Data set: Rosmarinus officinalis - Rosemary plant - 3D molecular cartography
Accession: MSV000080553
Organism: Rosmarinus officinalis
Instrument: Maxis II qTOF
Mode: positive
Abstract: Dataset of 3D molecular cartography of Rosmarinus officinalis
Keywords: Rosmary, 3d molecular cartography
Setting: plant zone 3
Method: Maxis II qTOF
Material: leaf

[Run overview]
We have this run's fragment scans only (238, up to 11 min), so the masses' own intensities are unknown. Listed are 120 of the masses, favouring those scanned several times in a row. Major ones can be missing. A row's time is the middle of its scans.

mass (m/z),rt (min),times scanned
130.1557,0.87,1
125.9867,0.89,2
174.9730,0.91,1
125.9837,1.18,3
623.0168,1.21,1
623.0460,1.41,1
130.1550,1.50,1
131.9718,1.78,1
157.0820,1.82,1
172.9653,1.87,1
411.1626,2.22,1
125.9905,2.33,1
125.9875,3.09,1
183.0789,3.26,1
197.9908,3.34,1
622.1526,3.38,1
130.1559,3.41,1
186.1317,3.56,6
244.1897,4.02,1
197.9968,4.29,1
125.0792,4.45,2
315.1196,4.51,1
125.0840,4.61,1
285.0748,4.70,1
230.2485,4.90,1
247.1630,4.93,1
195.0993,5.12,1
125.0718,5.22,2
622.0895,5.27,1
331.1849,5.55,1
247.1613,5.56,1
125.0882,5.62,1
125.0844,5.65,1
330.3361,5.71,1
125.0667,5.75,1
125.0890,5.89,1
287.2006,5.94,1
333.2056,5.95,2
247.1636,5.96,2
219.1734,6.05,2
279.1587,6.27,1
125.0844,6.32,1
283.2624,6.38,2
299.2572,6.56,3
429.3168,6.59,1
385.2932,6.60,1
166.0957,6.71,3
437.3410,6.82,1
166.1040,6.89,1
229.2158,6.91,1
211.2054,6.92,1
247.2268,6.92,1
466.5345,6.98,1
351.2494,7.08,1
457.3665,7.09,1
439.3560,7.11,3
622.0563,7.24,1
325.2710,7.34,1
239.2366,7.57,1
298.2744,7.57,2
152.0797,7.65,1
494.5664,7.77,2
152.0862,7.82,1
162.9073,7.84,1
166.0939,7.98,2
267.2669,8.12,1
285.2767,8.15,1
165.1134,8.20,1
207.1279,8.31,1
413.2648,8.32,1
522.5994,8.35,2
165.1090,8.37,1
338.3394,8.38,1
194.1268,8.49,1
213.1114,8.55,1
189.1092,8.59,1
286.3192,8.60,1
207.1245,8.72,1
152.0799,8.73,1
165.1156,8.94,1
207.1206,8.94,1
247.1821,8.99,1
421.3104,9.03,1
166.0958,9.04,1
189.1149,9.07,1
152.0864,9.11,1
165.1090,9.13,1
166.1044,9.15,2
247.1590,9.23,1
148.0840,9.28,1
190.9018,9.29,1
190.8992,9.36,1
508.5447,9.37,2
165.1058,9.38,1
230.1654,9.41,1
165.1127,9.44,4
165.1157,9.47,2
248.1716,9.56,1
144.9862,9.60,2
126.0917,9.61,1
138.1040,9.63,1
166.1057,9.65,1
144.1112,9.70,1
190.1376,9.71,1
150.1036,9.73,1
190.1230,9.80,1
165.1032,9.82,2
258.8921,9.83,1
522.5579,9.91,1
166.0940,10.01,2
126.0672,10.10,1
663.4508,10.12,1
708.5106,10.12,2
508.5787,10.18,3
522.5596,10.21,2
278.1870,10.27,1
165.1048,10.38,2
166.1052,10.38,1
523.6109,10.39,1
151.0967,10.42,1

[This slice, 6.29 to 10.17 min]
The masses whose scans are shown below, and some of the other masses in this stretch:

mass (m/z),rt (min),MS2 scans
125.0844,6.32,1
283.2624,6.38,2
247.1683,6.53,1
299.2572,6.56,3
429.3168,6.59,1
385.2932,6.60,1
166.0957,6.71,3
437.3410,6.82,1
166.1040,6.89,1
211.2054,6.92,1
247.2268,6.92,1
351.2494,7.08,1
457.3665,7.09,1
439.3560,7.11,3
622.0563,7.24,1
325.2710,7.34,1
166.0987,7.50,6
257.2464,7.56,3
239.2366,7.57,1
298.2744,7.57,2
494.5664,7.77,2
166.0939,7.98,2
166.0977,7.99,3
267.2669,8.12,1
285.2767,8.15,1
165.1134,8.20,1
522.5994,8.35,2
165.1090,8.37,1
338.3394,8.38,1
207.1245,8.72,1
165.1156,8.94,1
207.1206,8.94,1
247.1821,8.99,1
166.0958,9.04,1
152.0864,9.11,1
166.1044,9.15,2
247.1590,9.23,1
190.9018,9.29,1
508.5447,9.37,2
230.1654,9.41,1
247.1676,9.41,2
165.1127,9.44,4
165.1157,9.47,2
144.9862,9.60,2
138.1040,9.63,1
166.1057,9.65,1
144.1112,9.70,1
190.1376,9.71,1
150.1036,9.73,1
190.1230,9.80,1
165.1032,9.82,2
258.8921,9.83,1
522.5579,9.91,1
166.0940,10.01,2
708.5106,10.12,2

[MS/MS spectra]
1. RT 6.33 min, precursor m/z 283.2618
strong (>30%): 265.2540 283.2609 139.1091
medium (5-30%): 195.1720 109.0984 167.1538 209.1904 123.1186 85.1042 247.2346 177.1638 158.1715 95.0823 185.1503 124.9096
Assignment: A weak lead: FA 18:1, C18H34O2, [M+H]+.

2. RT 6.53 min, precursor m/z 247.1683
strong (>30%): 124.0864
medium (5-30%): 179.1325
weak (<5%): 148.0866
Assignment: Best ion formula, uncertain: C12H19N6+. A better scan would help confirm this. Estimated probability 0.66.
Assigned peaks: m/z 148.0866 C8H10N3+ loss of C4H9N3; m/z 124.0864 C6H10N3+

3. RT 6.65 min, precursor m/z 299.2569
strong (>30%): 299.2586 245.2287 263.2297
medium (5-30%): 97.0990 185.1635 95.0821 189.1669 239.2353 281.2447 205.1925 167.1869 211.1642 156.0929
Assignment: Ion C18H35O3+, likely [M+H]+ of C18H34O3; structure open. Some main peaks are unassigned, so the spectrum may be mixed.

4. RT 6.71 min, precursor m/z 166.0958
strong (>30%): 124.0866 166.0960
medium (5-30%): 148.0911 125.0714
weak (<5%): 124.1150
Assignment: Ion C8H12N3O+, likely [M+H]+ of C8H11N3O; structure open. Estimated probability 0.86.
Assigned peaks: m/z 166.0960 precursor; m/z 125.0714 C6H9N2O+ loss of C2H3N; m/z 124.0866 C6H10N3+ loss of C2H2O
Chance of each structure for C8H11N3O [M+H]+: 6% N-(2,4-diaminophenyl)acetamide, CC(=O)Nc1ccc(N)cc1N; 4% CC(=O)Nc1cc(C)cc(N)n1 (in silico); 3% CC(=O)Nc1ccc(C)c(N)n1 (in silico); 3% CC(=O)Nc1nc(N)ccc1C (in silico); 84% other

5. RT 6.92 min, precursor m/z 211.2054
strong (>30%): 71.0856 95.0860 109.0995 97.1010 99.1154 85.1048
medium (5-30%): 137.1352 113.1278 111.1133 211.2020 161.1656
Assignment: The ion is C14H27O+. Estimated probability 0.99.
Assigned peaks: m/z 99.1154 C7H15+; m/z 97.1010 C7H13+; m/z 95.0860 C7H11+; m/z 71.0856 C5H11+

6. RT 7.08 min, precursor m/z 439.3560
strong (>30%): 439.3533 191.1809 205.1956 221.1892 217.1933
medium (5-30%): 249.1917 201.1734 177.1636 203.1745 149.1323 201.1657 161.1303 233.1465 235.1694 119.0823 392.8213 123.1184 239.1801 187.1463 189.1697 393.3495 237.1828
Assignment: The ion is C30H47O2+.

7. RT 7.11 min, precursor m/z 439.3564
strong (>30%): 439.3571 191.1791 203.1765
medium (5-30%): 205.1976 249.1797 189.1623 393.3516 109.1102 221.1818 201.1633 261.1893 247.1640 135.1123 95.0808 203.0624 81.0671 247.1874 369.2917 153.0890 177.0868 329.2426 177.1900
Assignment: The ion is C30H47O2+.

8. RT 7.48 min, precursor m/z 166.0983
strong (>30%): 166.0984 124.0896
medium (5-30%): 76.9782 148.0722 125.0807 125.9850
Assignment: Best ion formula, uncertain: C8H12N3O+. A better scan would help confirm this.

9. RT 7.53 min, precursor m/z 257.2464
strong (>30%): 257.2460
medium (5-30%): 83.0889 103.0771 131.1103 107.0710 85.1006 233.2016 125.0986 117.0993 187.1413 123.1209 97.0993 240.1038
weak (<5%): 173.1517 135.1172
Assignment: Ion C16H33O2+, likely [M+H]+ of C16H32O2; structure open.

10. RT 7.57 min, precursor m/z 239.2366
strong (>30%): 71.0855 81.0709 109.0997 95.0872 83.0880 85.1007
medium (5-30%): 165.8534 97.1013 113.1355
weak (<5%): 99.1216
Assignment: The ion is C16H31O+. Estimated probability 0.99.
Assigned peaks: m/z 109.0997 C8H13+; m/z 97.1013 C7H13+; m/z 85.1007 C6H13+; m/z 81.0709 C6H9+; m/z 71.0855 C5H11+
Chance of each structure for C16H32O2 [M+H-H2O]+: 27% Palmitic acid, CCCCCCCCCCCCCCCC(=O)O; 73% other

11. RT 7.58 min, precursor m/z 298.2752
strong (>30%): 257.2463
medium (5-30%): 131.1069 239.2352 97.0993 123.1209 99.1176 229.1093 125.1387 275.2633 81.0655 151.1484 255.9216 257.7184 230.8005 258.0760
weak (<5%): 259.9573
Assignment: The ion is C18H36NO2+. Estimated probability 0.93.
Assigned peaks: m/z 257.2463 C16H33O2+ loss of C2H3N; m/z 239.2352 C16H31O+ loss of C2H5NO; m/z 151.1484 C11H19+; m/z 131.1069 C7H15O2+; m/z 99.1176 C7H15+

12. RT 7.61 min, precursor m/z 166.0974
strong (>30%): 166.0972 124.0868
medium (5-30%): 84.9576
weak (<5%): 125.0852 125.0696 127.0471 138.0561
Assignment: Ion C8H12N3O+, likely [M+H]+ of C8H11N3O; structure open. A better scan would help confirm this. Estimated probability 0.86.
Assigned peaks: m/z 166.0972 precursor; m/z 125.0696 C6H9N2O+ loss of C2H3N; m/z 124.0868 C6H10N3+ loss of C2H2O

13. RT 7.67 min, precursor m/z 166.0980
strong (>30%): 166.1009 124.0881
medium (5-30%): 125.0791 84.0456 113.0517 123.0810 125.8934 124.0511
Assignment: Neutral losses: C2H2O to 124.0881, C3H6 to 124.0511. Low-mass fragments fit 123.0810 C8H11O+.

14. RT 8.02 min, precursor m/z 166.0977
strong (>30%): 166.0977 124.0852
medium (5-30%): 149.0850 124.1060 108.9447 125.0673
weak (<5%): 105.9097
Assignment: Best ion formula, uncertain: C8H12N3O+. A better scan would help confirm this.

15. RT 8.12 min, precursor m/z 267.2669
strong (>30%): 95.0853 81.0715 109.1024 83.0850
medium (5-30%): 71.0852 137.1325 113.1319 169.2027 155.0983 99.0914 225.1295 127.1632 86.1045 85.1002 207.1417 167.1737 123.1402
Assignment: The ion is C18H35O+. Estimated probability 0.97.
Assigned peaks: m/z 137.1325 C10H17+; m/z 113.1319 C8H17+; m/z 95.0853 C7H11+; m/z 85.1002 C6H13+; m/z 83.0850 C6H11+; m/z 71.0852 C5H11+

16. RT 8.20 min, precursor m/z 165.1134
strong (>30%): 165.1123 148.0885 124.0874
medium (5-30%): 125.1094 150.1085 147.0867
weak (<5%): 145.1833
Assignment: Best ion formula, uncertain: C8H13N4+.

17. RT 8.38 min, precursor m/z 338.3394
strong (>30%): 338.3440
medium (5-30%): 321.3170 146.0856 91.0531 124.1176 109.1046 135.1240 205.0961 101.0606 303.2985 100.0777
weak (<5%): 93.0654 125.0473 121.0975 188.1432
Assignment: The ion is C22H44NO+. A better scan would help confirm this.

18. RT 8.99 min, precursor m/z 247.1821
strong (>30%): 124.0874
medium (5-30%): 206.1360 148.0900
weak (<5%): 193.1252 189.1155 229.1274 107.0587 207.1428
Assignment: Formula candidates: C13H28O2P+ 0.23. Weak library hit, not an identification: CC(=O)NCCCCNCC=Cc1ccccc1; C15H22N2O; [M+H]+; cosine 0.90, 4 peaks.

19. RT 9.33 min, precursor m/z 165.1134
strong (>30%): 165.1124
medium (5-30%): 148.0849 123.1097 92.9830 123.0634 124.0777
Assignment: Best ion formula, uncertain: C8H13N4+. A better scan would help confirm this.

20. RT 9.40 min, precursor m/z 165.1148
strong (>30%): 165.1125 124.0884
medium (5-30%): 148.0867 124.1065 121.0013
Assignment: Best ion formula, uncertain: C8H13N4+. A better scan would help confirm this.

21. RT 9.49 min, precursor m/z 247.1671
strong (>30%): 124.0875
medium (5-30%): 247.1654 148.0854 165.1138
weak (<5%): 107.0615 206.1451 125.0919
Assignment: Best ion formula, uncertain: C12H19N6+. A better scan would help confirm this. Estimated probability 0.72.
Assigned peaks: m/z 247.1654 precursor; m/z 165.1138 C8H13N4+ loss of C4H6N2; m/z 148.0854 C8H10N3+ loss of C4H9N3; m/z 124.0875 C6H10N3+

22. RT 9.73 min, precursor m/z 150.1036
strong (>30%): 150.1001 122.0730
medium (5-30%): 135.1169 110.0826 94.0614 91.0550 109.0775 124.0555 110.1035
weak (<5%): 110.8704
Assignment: Neutral losses: C2H4 to 122.0730. Low-mass fragments fit 91.0550 C7H7+. Possible markers: 91.0550 (benzyl or tropylium).

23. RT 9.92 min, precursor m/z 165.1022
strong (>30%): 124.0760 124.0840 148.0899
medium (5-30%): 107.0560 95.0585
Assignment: Best ion formula, uncertain: C9H13N2O+.

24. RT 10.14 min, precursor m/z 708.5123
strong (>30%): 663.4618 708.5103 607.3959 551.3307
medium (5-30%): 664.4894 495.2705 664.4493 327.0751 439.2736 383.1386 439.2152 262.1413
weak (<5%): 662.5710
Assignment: Formula candidates: C37H75NO9P+ 0.13.

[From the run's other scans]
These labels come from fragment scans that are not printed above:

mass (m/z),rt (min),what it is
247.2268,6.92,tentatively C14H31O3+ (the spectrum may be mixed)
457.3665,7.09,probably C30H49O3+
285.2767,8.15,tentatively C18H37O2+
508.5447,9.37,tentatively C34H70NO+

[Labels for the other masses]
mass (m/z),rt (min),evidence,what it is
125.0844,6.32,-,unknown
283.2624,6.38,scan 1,"tentatively FA 18:1, C18H34O2 [M+H]+"
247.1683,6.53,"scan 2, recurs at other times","tentatively C12H19N6+ (perhaps background, or a peak's tail)"
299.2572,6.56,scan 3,probably C18H34O3 [M+H]+ (the spectrum may be mixed)
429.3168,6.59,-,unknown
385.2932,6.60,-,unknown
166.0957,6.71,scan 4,probably C8H11N3O [M+H]+
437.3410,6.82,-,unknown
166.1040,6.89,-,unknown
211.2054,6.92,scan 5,C14H27O+
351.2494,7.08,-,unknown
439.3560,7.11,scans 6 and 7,probably C30H47O2+
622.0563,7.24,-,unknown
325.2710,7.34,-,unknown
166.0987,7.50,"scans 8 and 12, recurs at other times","probably C8H11N3O [M+H]+ (perhaps background, or a peak's tail)"
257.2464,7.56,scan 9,probably C16H32O2 [M+H]+
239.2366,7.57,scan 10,C16H31O+
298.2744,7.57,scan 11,C18H36NO2+
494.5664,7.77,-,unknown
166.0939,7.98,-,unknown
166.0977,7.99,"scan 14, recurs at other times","tentatively C8H12N3O+ (perhaps background, or a peak's tail)"
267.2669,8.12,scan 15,C18H35O+
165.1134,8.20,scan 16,tentatively C8H13N4+
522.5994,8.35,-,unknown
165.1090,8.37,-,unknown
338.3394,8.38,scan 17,probably C22H44NO+
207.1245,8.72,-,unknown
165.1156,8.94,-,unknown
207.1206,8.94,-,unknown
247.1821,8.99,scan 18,unknown
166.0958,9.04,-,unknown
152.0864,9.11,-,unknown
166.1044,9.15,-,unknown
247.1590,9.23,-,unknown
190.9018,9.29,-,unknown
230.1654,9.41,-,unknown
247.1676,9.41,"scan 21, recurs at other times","tentatively C12H19N6+ (perhaps background, or a peak's tail)"
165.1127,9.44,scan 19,tentatively C8H13N4+
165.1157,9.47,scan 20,tentatively C8H13N4+
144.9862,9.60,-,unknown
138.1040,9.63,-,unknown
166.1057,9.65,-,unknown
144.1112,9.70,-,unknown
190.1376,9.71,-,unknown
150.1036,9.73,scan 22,unknown
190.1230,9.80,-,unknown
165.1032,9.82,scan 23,tentatively C9H13N2O+
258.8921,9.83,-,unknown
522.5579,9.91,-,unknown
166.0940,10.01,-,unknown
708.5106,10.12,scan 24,unknown